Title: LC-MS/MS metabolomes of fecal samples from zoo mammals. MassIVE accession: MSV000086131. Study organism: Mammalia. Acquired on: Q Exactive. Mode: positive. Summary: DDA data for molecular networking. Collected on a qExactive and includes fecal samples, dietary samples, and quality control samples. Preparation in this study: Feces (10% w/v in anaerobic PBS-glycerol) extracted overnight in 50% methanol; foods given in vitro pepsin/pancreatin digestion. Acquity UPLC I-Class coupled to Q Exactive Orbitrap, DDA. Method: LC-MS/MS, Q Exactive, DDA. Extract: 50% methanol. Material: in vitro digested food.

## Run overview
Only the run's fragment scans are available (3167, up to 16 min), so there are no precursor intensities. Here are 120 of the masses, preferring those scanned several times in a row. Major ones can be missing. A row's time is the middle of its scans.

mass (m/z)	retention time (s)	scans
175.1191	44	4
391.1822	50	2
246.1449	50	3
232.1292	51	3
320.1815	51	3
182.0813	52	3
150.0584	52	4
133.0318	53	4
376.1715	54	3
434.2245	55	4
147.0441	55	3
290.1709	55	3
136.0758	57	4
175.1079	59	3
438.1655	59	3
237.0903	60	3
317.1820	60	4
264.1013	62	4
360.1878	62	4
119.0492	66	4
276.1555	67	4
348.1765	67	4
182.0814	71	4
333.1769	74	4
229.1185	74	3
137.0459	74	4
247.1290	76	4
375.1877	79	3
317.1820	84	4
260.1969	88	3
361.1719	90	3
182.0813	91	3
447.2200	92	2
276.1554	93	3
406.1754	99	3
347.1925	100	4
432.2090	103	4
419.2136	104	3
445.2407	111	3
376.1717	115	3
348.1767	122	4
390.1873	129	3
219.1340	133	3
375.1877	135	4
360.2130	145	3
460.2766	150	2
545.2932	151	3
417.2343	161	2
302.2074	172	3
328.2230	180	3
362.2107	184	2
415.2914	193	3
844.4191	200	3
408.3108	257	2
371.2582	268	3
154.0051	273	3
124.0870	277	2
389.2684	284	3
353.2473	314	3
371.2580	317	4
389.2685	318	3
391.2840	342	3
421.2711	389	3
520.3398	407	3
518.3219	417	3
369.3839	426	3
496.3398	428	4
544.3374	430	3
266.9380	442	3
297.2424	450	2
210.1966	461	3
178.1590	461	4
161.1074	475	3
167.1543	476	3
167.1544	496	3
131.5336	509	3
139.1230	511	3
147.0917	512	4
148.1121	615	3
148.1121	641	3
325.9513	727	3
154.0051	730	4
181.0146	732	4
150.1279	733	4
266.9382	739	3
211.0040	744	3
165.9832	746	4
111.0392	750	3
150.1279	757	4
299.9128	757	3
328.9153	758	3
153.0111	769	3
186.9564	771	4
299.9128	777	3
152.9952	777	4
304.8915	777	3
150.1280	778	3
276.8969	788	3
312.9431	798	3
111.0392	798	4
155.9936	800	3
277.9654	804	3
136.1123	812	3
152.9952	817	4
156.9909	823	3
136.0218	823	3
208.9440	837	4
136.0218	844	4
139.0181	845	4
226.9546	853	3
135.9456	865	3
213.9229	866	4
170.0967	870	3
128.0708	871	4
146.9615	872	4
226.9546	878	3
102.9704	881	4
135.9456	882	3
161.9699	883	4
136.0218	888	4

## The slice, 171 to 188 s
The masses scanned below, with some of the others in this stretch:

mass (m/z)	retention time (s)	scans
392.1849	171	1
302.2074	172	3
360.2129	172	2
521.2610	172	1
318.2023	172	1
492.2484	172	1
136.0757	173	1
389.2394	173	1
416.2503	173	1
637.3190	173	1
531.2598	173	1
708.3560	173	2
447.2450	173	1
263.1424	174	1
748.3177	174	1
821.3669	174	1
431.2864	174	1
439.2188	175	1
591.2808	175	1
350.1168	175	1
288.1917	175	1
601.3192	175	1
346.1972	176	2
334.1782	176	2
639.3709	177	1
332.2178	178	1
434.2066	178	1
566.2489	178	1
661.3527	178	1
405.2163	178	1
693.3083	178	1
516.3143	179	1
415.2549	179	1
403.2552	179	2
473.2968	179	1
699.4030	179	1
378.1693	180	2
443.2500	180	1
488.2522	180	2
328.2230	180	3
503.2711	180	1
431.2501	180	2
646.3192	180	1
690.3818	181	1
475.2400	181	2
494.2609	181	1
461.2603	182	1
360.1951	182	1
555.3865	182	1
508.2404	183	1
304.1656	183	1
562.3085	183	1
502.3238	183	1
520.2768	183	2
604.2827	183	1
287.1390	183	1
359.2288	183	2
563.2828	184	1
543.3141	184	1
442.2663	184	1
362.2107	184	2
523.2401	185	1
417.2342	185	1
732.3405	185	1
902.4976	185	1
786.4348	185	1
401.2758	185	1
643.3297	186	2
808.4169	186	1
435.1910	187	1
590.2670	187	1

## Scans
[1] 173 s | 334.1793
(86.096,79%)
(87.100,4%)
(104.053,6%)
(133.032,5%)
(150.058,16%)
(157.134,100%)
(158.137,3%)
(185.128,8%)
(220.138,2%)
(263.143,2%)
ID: Ion C14H28N3O4S+, likely [M+H]+ of C14H27N3O4S; structure open. Confidence 0.98. Class: Polypeptides.
Peak assignments:
185.128 = C9H17N2O2+
157.134 = C8H17N2O+
150.058 = C5H12NO2S+
133.032 = C5H9O2S+
104.053 = C4H10NS+
86.096 = C5H12N+
Ranked candidates for C14H27N3O4S [M+H]+:
Ile-Ala-Met, CCC(C)C(N)C(=O)NC(C)C(=O)NC(CCSC)C(=O)O 0.50
not listed 0.50

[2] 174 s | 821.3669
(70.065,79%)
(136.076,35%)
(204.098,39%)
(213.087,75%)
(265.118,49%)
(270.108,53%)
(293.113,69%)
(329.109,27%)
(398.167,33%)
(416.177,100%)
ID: Ion C36H53N8O14+, likely [M+H]+ of C36H52N8O14; structure open. Confidence 0.90. Class: Polypeptides.
Peak assignments:
329.109 = C12H17N4O7+
293.113 = C14H17N2O5+
270.108 = C11H16N3O5+
265.118 = C13H17N2O4+
213.087 = C9H13N2O4+
204.098 = C7H14N3O4+
136.076 = C8H10NO+
70.065 = C4H8N+

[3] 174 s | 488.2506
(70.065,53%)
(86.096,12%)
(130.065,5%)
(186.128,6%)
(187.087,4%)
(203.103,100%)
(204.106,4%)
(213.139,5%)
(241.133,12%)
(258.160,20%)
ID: Composition C24H34N5O6+; not identified further. Confidence 1.00. Class: Polypeptides.
Peak assignments:
258.160 = C15H20N3O+
241.133 = C15H17N2O+
213.139 = C14H17N2+
203.103 = C8H15N2O4+
186.128 = C13H16N+
130.065 = C9H8N+
86.096 = C5H12N+
70.065 = C4H8N+

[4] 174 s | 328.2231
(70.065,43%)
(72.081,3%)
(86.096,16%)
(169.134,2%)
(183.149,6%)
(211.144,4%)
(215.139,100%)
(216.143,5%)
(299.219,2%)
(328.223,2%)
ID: Ion C16H30N3O4+, likely [M+H]+ of C16H29N3O4; structure open. Confidence 0.98.
Peak assignments:
328.223 = C16H30N3O4+ (precursor)
215.139 = C10H19N2O3+
183.149 = C10H19N2O+
86.096 = C5H12N+
70.065 = C4H8N+
Ranked candidates for C16H29N3O4 [M+H]+:
Ile-Pro-Val, CCC(C)C(N)C(=O)N1CCCC1C(=O)NC(C(=O)O)C(C)C 0.28
Leu-Pro-Val, CC(C)CC(N)C(=O)N1CCCC1C(=O)NC(C(=O)O)C(C)C 0.10
CCC(C)C(NC(=O)C1CCCN1C(=O)C(N)C(C)C)C(=O)O 0.03
not listed 0.59

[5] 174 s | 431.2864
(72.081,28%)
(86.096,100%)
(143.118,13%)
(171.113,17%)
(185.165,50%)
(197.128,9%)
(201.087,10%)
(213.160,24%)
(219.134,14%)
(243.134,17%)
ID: Ion C20H39N4O6+, likely [M+H]+ of C20H38N4O6; structure open. Confidence 0.95. Class: Polypeptides.
Peak assignments:
243.134 = C11H19N2O4+
219.134 = C9H19N2O4+
213.160 = C11H21N2O2+
201.087 = C8H13N2O4+
197.128 = C10H17N2O2+
185.165 = C10H21N2O+
171.113 = C8H15N2O2+
143.118 = C7H15N2O+
86.096 = C5H12N+
72.081 = C4H10N+

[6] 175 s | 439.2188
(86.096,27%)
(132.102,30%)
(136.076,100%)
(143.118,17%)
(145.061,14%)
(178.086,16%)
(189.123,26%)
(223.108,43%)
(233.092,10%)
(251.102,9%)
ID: Ion C20H31N4O7+, likely [M+H]+ of C20H30N4O7; structure open. Confidence 1.00. Class: Polypeptides.
Peak assignments:
251.102 = C12H15N2O4+
233.092 = C12H13N2O3+
223.108 = C11H15N2O3+
189.123 = C8H17N2O3+
178.086 = C10H12NO2+
145.061 = C5H9N2O3+
143.118 = C7H15N2O+
136.076 = C8H10NO+
132.102 = C6H14NO2+
86.096 = C5H12N+

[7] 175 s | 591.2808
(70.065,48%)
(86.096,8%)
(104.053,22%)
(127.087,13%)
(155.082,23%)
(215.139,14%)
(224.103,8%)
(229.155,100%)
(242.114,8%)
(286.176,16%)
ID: Best ion formula, uncertain: C24H43N6O9S+. Confidence 0.53.
Peak assignments:
286.176 = C13H24N3O4+
242.114 = C10H16N3O4+
229.155 = C11H21N2O3+
224.103 = C10H14N3O3+
215.139 = C10H19N2O3+
155.082 = C7H11N2O2+
127.087 = C6H11N2O+
104.053 = C4H10NS+
86.096 = C5H12N+
70.065 = C4H8N+

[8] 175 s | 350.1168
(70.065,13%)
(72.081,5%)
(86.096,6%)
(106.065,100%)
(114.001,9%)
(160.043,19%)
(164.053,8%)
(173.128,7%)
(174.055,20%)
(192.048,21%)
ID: Neutral formula C16H19N3O4S ([M+H]+); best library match Ampicillin, SMILES CC1(C)SC2C(NC(=O)C(N)c3ccccc3)C(=O)N2C1C(=O)O. Compound class: Organoheterocyclic compounds > Lactams.
Peak assignments:
192.048 = C10H10NOS+
174.055 = C10H8NO2+
164.053 = C9H10NS+
160.043 = C6H10NO2S+
114.001 = C4H4NOS+
106.065 = C7H8N+ (*C(N)c1ccccc1)
70.065 = C4H8N+

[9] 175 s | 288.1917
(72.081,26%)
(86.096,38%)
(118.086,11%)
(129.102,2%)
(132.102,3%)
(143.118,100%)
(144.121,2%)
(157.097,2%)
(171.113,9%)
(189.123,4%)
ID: Ion C13H26N3O4+, likely [M+H]+ of C13H25N3O4; structure open. Confidence 1.00.
Peak assignments:
189.123 = C8H17N2O3+ (C5H9NO lost)
171.113 = C8H15N2O2+
143.118 = C7H15N2O+
118.086 = C5H12NO2+
86.096 = C5H12N+
72.081 = C4H10N+
Ranked candidates for C13H25N3O4 [M+H]+:
Gly-Ile-Val, CCC(C)C(NC(=O)CN)C(=O)NC(C(=O)O)C(C)C 0.23
Gly-Leu-Val, CC(C)CC(NC(=O)CN)C(=O)NC(C(=O)O)C(C)C 0.07
not listed 0.70

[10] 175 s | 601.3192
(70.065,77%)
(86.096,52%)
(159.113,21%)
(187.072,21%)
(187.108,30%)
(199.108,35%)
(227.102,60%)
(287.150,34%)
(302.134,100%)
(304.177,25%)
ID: Best ion formula, uncertain: C26H45N6O10+. Confidence 0.55.
Peak assignments:
304.177 = C15H22N5O2+
302.134 = C12H20N3O6+
287.150 = C15H19N4O2+
227.102 = C10H15N2O4+
199.108 = C9H15N2O3+
187.108 = C8H15N2O3+
187.072 = C7H11N2O4+
159.113 = C7H15N2O2+
86.096 = C5H12N+
70.065 = C4H8N+

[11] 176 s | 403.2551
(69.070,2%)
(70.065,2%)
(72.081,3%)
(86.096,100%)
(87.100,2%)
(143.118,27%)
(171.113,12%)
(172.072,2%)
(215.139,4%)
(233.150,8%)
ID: Ion C18H35N4O6+, likely [M+H]+ of C18H34N4O6; structure open. Confidence 0.99. Class: Polypeptides.
Peak assignments:
233.150 = C10H21N2O4+
171.113 = C8H15N2O2+
143.118 = C7H15N2O+
86.096 = C5H12N+

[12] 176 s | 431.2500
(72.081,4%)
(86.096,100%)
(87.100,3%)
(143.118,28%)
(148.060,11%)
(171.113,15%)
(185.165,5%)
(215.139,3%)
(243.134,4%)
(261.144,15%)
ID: Ion C19H35N4O7+, likely [M+H]+ of C19H34N4O7; structure open. Confidence 0.94. Class: Polypeptides.
Peak assignments:
261.144 = C11H21N2O5+
243.134 = C11H19N2O4+
185.165 = C10H21N2O+
171.113 = C8H15N2O2+
148.060 = C5H10NO4+
143.118 = C7H15N2O+
86.096 = C5H12N+
72.081 = C4H10N+

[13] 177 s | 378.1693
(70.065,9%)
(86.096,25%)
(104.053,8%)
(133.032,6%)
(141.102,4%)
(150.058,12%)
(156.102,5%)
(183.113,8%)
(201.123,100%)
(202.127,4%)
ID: [M+H]+ of C15H27N3O6S; a weak lead is Asp-Leu-Met, CSCCC(NC(=O)C(CC(C)C)NC(=O)C(N)CC(=O)O)C(=O)O or something close to it. Confidence 0.52. Class: Polypeptides.
Peak assignments:
201.123 = C9H17N2O3+
183.113 = C9H15N2O2+
156.102 = C8H14NO2+
150.058 = C5H12NO2S+
141.102 = C7H13N2O+
133.032 = C5H9O2S+
104.053 = C4H10NS+
86.096 = C5H12N+
70.065 = C4H8N+
Ranked candidates for C15H27N3O6S [M+H]+:
Asp-Leu-Met, CSCCC(NC(=O)C(CC(C)C)NC(=O)C(N)CC(=O)O)C(=O)O 0.18
Asp-Ile-Met, CCC(C)C(NC(=O)C(N)CC(=O)O)C(=O)NC(CCSC)C(=O)O 0.05
not listed 0.77

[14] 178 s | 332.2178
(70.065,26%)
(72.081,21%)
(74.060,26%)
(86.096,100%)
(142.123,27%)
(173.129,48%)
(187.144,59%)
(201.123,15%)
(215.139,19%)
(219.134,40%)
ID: [M+H]+ of C15H29N3O5; a weak lead is Ile-Thr-Val, CCC(C)C(N)C(=O)NC(C(=O)NC(C(=O)O)C(C)C)C(C)O or something close to it. Confidence 0.52. Class: Polypeptides.
Peak assignments:
219.134 = C9H19N2O4+
215.139 = C10H19N2O3+
201.123 = C9H17N2O3+
187.144 = C9H19N2O2+
173.129 = C8H17N2O2+
142.123 = C8H16NO+
86.096 = C5H12N+
74.060 = C3H8NO+
72.081 = C4H10N+
70.065 = C4H8N+
Ranked candidates for C15H29N3O5 [M+H]+:
Ile-Thr-Val, CCC(C)C(N)C(=O)NC(C(=O)NC(C(=O)O)C(C)C)C(C)O 0.41
Leu-Thr-Val, CC(C)CC(N)C(=O)NC(C(=O)NC(C(=O)O)C(C)C)C(C)O 0.07
not listed 0.52

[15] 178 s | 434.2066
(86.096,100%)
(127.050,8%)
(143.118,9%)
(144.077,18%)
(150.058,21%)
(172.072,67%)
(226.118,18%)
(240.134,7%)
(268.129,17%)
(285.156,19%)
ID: Ion C17H32N5O6S+, likely [M+H]+ of C17H31N5O6S; structure open. Confidence 0.99. Class: Polypeptides.
Peak assignments:
285.156 = C12H21N4O4+
268.129 = C12H18N3O4+
240.134 = C11H18N3O3+
226.118 = C10H16N3O3+
172.072 = C6H10N3O3+
150.058 = C5H12NO2S+
144.077 = C5H10N3O2+
143.118 = C7H15N2O+
127.050 = C5H7N2O2+
86.096 = C5H12N+
Ranked candidates for C17H31N5O6S [M+H]+:
CSCCC(NC(=O)C(CC(C)C)NC(=O)CNC(=O)C(N)CC(N)=O)C(=O)O (in silico) 0.20
CCC(C)C(NC(=O)CNC(=O)C(N)CC(N)=O)C(=O)NC(CCSC)C(=O)O (in silico) 0.03
not listed 0.77

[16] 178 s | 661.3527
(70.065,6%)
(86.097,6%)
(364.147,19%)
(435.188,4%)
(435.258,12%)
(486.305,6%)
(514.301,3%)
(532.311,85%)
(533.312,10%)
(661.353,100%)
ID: Ion C30H50N6NaO9+, likely [M+Na]+ of C30H50N6O9; structure open. Confidence 0.93. Class: Polypeptides. This ion alone may not settle the call.
Peak assignments:
661.353 = C30H50N6NaO9+ (precursor)
532.311 = C25H43N5NaO6+
435.188 = C20H27N4O7+
86.097 = C5H12N+
70.065 = C4H8N+

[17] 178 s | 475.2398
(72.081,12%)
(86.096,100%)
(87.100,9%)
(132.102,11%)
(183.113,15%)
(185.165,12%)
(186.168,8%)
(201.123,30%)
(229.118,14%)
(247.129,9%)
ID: Ion C20H35N4O9+, likely [M+H]+ of C20H34N4O9; structure open. Confidence 0.94. Class: Polypeptides.
Peak assignments:
247.129 = C10H19N2O5+
229.118 = C10H17N2O4+
201.123 = C9H17N2O3+
185.165 = C10H21N2O+
183.113 = C9H15N2O2+
132.102 = C6H14NO2+
86.096 = C5H12N+
72.081 = C4H10N+

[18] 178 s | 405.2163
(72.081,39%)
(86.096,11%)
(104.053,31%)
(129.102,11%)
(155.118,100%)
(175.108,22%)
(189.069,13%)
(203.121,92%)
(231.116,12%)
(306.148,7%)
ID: Ion C17H33N4O5S+, likely [M+H]+ of C17H32N4O5S; structure open. Confidence 0.99. Class: Polypeptides.
Peak assignments:
306.148 = C12H24N3O4S+ (C5H9NO lost)
231.116 = C10H19N2O2S+
203.121 = C9H19N2OS+
175.108 = C7H15N2O3+
155.118 = C8H15N2O+
129.102 = C6H13N2O+
104.053 = C4H10NS+
86.096 = C5H12N+
72.081 = C4H10N+
Ranked candidates for C17H32N4O5S [M+H]+:
CSCCC(NC(=O)C(N)C(C)C)C(=O)NCC(=O)NC(C(=O)O)C(C)C (in silico) 0.17
not listed 0.83

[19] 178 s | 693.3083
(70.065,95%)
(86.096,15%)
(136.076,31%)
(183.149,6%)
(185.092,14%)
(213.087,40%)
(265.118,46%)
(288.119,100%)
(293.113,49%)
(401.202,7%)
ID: Ion C31H45N6O12+, likely [M+H]+ of C31H44N6O12; structure open. Confidence 0.97. Class: Polypeptides.
Peak assignments:
293.113 = C14H17N2O5+
288.119 = C11H18N3O6+
265.118 = C13H17N2O4+
213.087 = C9H13N2O4+
185.092 = C8H13N2O3+
183.149 = C10H19N2O+
136.076 = C8H10NO+
86.096 = C5H12N+
70.065 = C4H8N+

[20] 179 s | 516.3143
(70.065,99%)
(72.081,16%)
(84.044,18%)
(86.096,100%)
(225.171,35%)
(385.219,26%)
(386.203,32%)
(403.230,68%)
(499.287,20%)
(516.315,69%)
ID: Ion C22H42N7O7+, likely [M+H]+ of C22H41N7O7; structure open. Confidence 0.89.
Peak assignments:
516.315 = C22H42N7O7+ (precursor)
499.287 = C22H39N6O7+ (NH3 lost)
403.230 = C16H31N6O6+
386.203 = C16H28N5O6+
385.219 = C16H29N6O5+
225.171 = C11H21N4O+
86.096 = C5H12N+
84.044 = C4H6NO+
72.081 = C4H10N+
70.065 = C4H8N+

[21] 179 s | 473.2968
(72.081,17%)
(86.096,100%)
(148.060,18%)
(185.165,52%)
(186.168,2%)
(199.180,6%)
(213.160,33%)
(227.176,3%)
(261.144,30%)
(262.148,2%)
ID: Ion C22H41N4O7+, likely [M+H]+ of C22H40N4O7; structure open. Confidence 0.99.
Peak assignments:
261.144 = C11H21N2O5+
213.160 = C11H21N2O2+
199.180 = C11H23N2O+
185.165 = C10H21N2O+
148.060 = C5H10NO4+
86.096 = C5H12N+
72.081 = C4H10N+

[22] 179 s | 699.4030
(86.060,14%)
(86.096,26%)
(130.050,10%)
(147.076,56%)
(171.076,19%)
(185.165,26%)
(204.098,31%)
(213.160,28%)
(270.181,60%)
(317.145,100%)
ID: Low-mass fragments fit 171.076 C7H11N2O3+, 147.076 C5H11N2O3+, 130.050 C5H8NO3+, 86.096 C5H12N+, 86.060 C4H8NO+.

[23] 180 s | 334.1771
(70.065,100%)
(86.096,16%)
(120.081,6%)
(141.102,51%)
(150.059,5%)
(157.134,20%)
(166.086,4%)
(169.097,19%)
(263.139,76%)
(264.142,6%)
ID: Likely Ala-Pro-Phe, CC(N)C(=O)N1CCCC1C(=O)NC(Cc1ccccc1)C(=O)O or a close isomer (C17H23N3O4, [M+H]+). Confidence 0.74. Class: Polypeptides.
Peak assignments:
263.139 = C14H19N2O3+ (C3H5NO lost)
169.097 = C8H13N2O2+
166.086 = C9H12NO2+
157.134 = C8H17N2O+
141.102 = C7H13N2O+
120.081 = C8H10N+
86.096 = C5H12N+
70.065 = C4H8N+

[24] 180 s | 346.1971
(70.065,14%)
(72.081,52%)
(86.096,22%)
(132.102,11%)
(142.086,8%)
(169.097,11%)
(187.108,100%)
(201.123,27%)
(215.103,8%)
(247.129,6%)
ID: Ion C15H28N3O6+, likely [M+H]+ of C15H27N3O6; structure open. Confidence 0.99. Class: Polypeptides.
Peak assignments:
247.129 = C10H19N2O5+ (C5H9NO lost)
215.103 = C9H15N2O4+
201.123 = C9H17N2O3+
187.108 = C8H15N2O3+
169.097 = C8H13N2O2+
142.086 = C7H12NO2+
132.102 = C6H14NO2+
86.096 = C5H12N+
72.081 = C4H10N+
70.065 = C4H8N+
Ranked candidates for C15H27N3O6 [M+H]+:
Val-Asp-Ile, CCC(C)C(NC(=O)C(CC(=O)O)NC(=O)C(N)C(C)C)C(=O)O 0.09
Val-Asp-Leu, CC(C)CC(NC(=O)C(CC(=O)O)NC(=O)C(N)C(C)C)C(=O)O 0.07
not listed 0.84

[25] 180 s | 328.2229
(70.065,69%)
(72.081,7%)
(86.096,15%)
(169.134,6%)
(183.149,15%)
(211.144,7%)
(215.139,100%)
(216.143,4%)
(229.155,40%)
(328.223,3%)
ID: Ion C16H30N3O4+, likely [M+H]+ of C16H29N3O4; structure open. Confidence 0.99.
Peak assignments:
328.223 = C16H30N3O4+ (precursor)
229.155 = C11H21N2O3+ (C5H9NO lost)
215.139 = C10H19N2O3+
211.144 = C11H19N2O2+
183.149 = C10H19N2O+
169.134 = C9H17N2O+
86.096 = C5H12N+
72.081 = C4H10N+
70.065 = C4H8N+
Ranked candidates for C16H29N3O4 [M+H]+:
Ile-Pro-Val, CCC(C)C(N)C(=O)N1CCCC1C(=O)NC(C(=O)O)C(C)C 0.28
Leu-Pro-Val, CC(C)CC(N)C(=O)N1CCCC1C(=O)NC(C(=O)O)C(C)C 0.10
CCC(C)C(NC(=O)C1CCCN1C(=O)C(N)C(C)C)C(=O)O 0.03
not listed 0.59

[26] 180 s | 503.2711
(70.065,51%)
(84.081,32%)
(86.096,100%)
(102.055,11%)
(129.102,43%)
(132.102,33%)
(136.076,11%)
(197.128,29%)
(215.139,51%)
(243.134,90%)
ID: [M+H]+ of C22H38N4O9; a weak lead is CC(C)CC(N)C(=O)NC(CCC(=O)O)C(=O)NC(CCC(=O)O)C(=O)NC(CC(C)C)C(=O)O or something close to it. Confidence 0.52. Class: Polypeptides.
Peak assignments:
243.134 = C11H19N2O4+
215.139 = C10H19N2O3+
197.128 = C10H17N2O2+
136.076 = C8H10NO+
132.102 = C6H14NO2+
129.102 = C6H13N2O+
102.055 = C4H8NO2+
86.096 = C5H12N+
84.081 = C5H10N+
70.065 = C4H8N+
Ranked candidates for C22H38N4O9 [M+H]+:
CC(C)CC(N)C(=O)NC(CCC(=O)O)C(=O)NC(CCC(=O)O)C(=O)NC(CC(C)C)C(=O)O 0.34
not listed 0.66

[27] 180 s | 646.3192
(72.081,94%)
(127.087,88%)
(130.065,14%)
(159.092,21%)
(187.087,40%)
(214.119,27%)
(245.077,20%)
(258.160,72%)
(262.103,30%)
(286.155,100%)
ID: Composition C30H44N7O9+; not identified further. Confidence 1.00. Class: Polypeptides.
Peak assignments:
286.155 = C16H20N3O2+
262.103 = C9H16N3O6+
258.160 = C15H20N3O+
245.077 = C9H13N2O6+
214.119 = C9H16N3O3+
187.087 = C11H11N2O+
159.092 = C10H11N2+
130.065 = C9H8N+
127.087 = C6H11N2O+
72.081 = C4H10N+

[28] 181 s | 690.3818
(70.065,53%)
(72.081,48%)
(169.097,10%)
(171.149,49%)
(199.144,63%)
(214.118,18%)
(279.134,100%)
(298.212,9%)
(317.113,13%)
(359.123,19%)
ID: Tentative formulas, best first: C33H52N7O9+, score 0.09. Low-mass fragments fit 171.149 C9H19N2O+, 169.097 C8H13N2O2+, 72.081 C4H10N+, 70.065 C4H8N+.

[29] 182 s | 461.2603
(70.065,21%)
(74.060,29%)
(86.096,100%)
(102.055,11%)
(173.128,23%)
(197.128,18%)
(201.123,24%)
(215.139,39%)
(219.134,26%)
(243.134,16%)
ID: Ion C20H37N4O8+, likely [M+H]+ of C20H36N4O8; structure open. Confidence 0.90.
Peak assignments:
243.134 = C11H19N2O4+
219.134 = C9H19N2O4+
215.139 = C10H19N2O3+
201.123 = C9H17N2O3+
197.128 = C10H17N2O2+
173.128 = C8H17N2O2+
102.055 = C4H8NO2+
86.096 = C5H12N+
74.060 = C3H8NO+
70.065 = C4H8N+

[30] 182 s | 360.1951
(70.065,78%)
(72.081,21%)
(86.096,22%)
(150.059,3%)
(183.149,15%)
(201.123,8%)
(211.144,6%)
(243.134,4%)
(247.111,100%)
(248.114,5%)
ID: Ion C16H30N3O4S+, likely [M+H]+ of C16H29N3O4S; structure open. Confidence 0.99.
Peak assignments:
247.111 = C10H19N2O3S+
211.144 = C11H19N2O2+
201.123 = C9H17N2O3+
183.149 = C10H19N2O+
86.096 = C5H12N+
72.081 = C4H10N+
70.065 = C4H8N+

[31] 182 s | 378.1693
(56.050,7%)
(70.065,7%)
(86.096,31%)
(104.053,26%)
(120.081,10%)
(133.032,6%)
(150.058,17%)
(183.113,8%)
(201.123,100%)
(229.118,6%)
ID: [M+H]+ of C15H27N3O6S; a weak lead is Asp-Leu-Met, CSCCC(NC(=O)C(CC(C)C)NC(=O)C(N)CC(=O)O)C(=O)O or something close to it. Confidence 0.52. Class: Polypeptides.
Peak assignments:
229.118 = C10H17N2O4+
201.123 = C9H17N2O3+
183.113 = C9H15N2O2+
150.058 = C5H12NO2S+
133.032 = C5H9O2S+
120.081 = C8H10N+
104.053 = C4H10NS+
86.096 = C5H12N+
70.065 = C4H8N+
56.050 = C3H6N+
Ranked candidates for C15H27N3O6S [M+H]+:
Asp-Leu-Met, CSCCC(NC(=O)C(CC(C)C)NC(=O)C(N)CC(=O)O)C(=O)O 0.18
Asp-Ile-Met, CCC(C)C(NC(=O)C(N)CC(=O)O)C(=O)NC(CCSC)C(=O)O 0.05
not listed 0.77

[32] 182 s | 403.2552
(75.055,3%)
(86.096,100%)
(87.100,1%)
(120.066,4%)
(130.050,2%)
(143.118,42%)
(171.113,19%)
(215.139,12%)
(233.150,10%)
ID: Ion C18H35N4O6+, likely [M+H]+ of C18H34N4O6; structure open. Confidence 0.99. Class: Polypeptides.
Peak assignments:
233.150 = C10H21N2O4+
215.139 = C10H19N2O3+
171.113 = C8H15N2O2+
143.118 = C7H15N2O+
120.066 = C4H10NO3+
86.096 = C5H12N+

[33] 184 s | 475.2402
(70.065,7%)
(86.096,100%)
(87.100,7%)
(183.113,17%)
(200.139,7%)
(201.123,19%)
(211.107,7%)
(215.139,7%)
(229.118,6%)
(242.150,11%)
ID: Composition C20H35N4O9+; not identified further. Confidence 1.00. Class: Polypeptides.
Peak assignments:
242.150 = C11H20N3O3+
229.118 = C10H17N2O4+
215.139 = C10H19N2O3+
211.107 = C10H15N2O3+
201.123 = C9H17N2O3+
200.139 = C9H18N3O2+
183.113 = C9H15N2O2+
86.096 = C5H12N+
70.065 = C4H8N+

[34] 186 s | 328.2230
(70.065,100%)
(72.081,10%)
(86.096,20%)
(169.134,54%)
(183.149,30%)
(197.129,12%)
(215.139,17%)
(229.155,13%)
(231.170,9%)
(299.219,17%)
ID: Ion C16H30N3O4+, likely [M+H]+ of C16H29N3O4; structure open. Confidence 0.95.
Peak assignments:
231.170 = C11H23N2O3+ (C5H7NO lost)
229.155 = C11H21N2O3+ (C5H9NO lost)
215.139 = C10H19N2O3+
197.129 = C10H17N2O2+
183.149 = C10H19N2O+
169.134 = C9H17N2O+
86.096 = C5H12N+
72.081 = C4H10N+
70.065 = C4H8N+
Ranked candidates for C16H29N3O4 [M+H]+:
Ile-Pro-Val, CCC(C)C(N)C(=O)N1CCCC1C(=O)NC(C(=O)O)C(C)C 0.28
Leu-Pro-Val, CC(C)CC(N)C(=O)N1CCCC1C(=O)NC(C(=O)O)C(C)C 0.10
CCC(C)C(NC(=O)C1CCCN1C(=O)C(N)C(C)C)C(=O)O 0.03
not listed 0.59

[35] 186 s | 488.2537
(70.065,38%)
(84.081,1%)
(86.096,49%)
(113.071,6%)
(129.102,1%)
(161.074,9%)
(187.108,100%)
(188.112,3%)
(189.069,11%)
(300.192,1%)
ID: Best ion formula, uncertain: C21H38N5O6S+. Confidence 0.64.
Peak assignments:
187.108 = C8H15N2O3+
161.074 = C6H13N2OS+
113.071 = C5H9N2O+
86.096 = C5H12N+
70.065 = C4H8N+
Ranked candidates for C21H37N5O6S [M+H]+:
CSCCC(NC(=O)CN)C(=O)NC(CC(C)C)C(=O)N1CCCC1C(=O)NC(C)C(=O)O (in silico) 0.13
not listed 0.87

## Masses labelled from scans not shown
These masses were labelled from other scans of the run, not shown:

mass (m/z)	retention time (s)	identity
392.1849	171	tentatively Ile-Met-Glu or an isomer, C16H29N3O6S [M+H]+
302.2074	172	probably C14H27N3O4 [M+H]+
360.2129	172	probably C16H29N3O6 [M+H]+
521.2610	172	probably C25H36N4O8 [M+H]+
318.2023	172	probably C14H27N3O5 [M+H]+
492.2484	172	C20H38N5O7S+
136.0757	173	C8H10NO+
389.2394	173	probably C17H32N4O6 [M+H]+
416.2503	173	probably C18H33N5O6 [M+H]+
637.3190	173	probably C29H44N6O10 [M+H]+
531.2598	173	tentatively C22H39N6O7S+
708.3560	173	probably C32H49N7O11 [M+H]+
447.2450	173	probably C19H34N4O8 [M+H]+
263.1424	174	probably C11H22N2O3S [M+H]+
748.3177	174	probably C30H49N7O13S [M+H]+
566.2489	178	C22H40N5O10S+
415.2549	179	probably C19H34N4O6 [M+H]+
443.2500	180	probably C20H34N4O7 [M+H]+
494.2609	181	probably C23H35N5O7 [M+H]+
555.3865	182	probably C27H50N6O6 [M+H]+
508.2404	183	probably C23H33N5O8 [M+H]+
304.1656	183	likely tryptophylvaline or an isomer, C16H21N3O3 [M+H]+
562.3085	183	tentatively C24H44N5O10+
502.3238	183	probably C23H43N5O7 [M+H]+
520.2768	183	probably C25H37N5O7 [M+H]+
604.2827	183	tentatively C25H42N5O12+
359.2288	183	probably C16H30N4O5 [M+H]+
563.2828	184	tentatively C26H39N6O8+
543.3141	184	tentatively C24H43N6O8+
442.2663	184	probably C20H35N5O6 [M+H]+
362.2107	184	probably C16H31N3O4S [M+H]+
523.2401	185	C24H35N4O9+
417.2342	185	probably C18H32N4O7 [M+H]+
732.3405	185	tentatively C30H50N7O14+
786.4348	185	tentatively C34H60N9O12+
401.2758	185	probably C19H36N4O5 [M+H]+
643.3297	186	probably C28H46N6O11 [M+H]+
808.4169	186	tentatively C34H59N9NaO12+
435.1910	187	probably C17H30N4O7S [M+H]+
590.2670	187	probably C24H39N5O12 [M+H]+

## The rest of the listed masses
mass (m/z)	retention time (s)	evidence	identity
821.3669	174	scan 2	probably C36H52N8O14 [M+H]+
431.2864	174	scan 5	probably C20H38N4O6 [M+H]+
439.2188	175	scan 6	probably C20H30N4O7 [M+H]+
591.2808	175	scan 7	tentatively C24H43N6O9S+
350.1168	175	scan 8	putatively Ampicillin, C16H19N3O4S [M+H]+
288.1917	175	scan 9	probably C13H25N3O4 [M+H]+
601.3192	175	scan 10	tentatively C26H45N6O10+
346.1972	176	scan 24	probably C15H27N3O6 [M+H]+
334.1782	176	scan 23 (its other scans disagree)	likely Ala-Pro-Phe or an isomer, C17H23N3O4 [M+H]+
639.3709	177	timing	probably [M+H]+ of the molecule that gives 661.3527 (C30H50N6O9)
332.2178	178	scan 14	tentatively Ile-Thr-Val or an isomer, C15H29N3O5 [M+H]+
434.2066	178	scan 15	probably C17H31N5O6S [M+H]+
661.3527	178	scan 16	probably C30H50N6O9 [M+Na]+
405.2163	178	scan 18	probably C17H32N4O5S [M+H]+
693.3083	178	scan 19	probably C31H44N6O12 [M+H]+
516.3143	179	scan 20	probably C22H41N7O7 [M+H]+
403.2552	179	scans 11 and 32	probably C18H34N4O6 [M+H]+
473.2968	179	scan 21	probably C22H40N4O7 [M+H]+
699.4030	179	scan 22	not assigned
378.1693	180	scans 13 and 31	tentatively Asp-Leu-Met or an isomer, C15H27N3O6S [M+H]+
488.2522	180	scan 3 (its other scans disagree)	C24H34N5O6+
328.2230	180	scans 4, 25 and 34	probably C16H29N3O4 [M+H]+
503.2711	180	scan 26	tentatively CC(C)CC(N)C(=O)NC(CCC(=O)O)C(=O)NC(CCC(=O)O)C(=O)NC(CC(C)C)C(=O)O or an isomer, C22H38N4O9 [M+H]+
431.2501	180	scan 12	probably C19H34N4O7 [M+H]+
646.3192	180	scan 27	C30H44N7O9+
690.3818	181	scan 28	not assigned
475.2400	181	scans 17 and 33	probably C20H34N4O9 [M+H]+
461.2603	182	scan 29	probably C20H36N4O8 [M+H]+
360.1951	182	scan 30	probably C16H29N3O4S [M+H]+
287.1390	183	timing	probably [M+H-NH3]+ of the molecule that gives 304.1656 (likely tryptophylvaline or an isomer)
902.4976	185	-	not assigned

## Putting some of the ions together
- At 178 s, 2 masses probably come from one molecule, C30H50N6O9: 661.3527 [M+Na]+ and 639.3709 [M+H]+.
- At 183 s, 2 masses probably come from one molecule, likely tryptophylvaline or an isomer (C16H21N3O3): 304.1656 [M+H]+ and 287.1390 [M+H-NH3]+.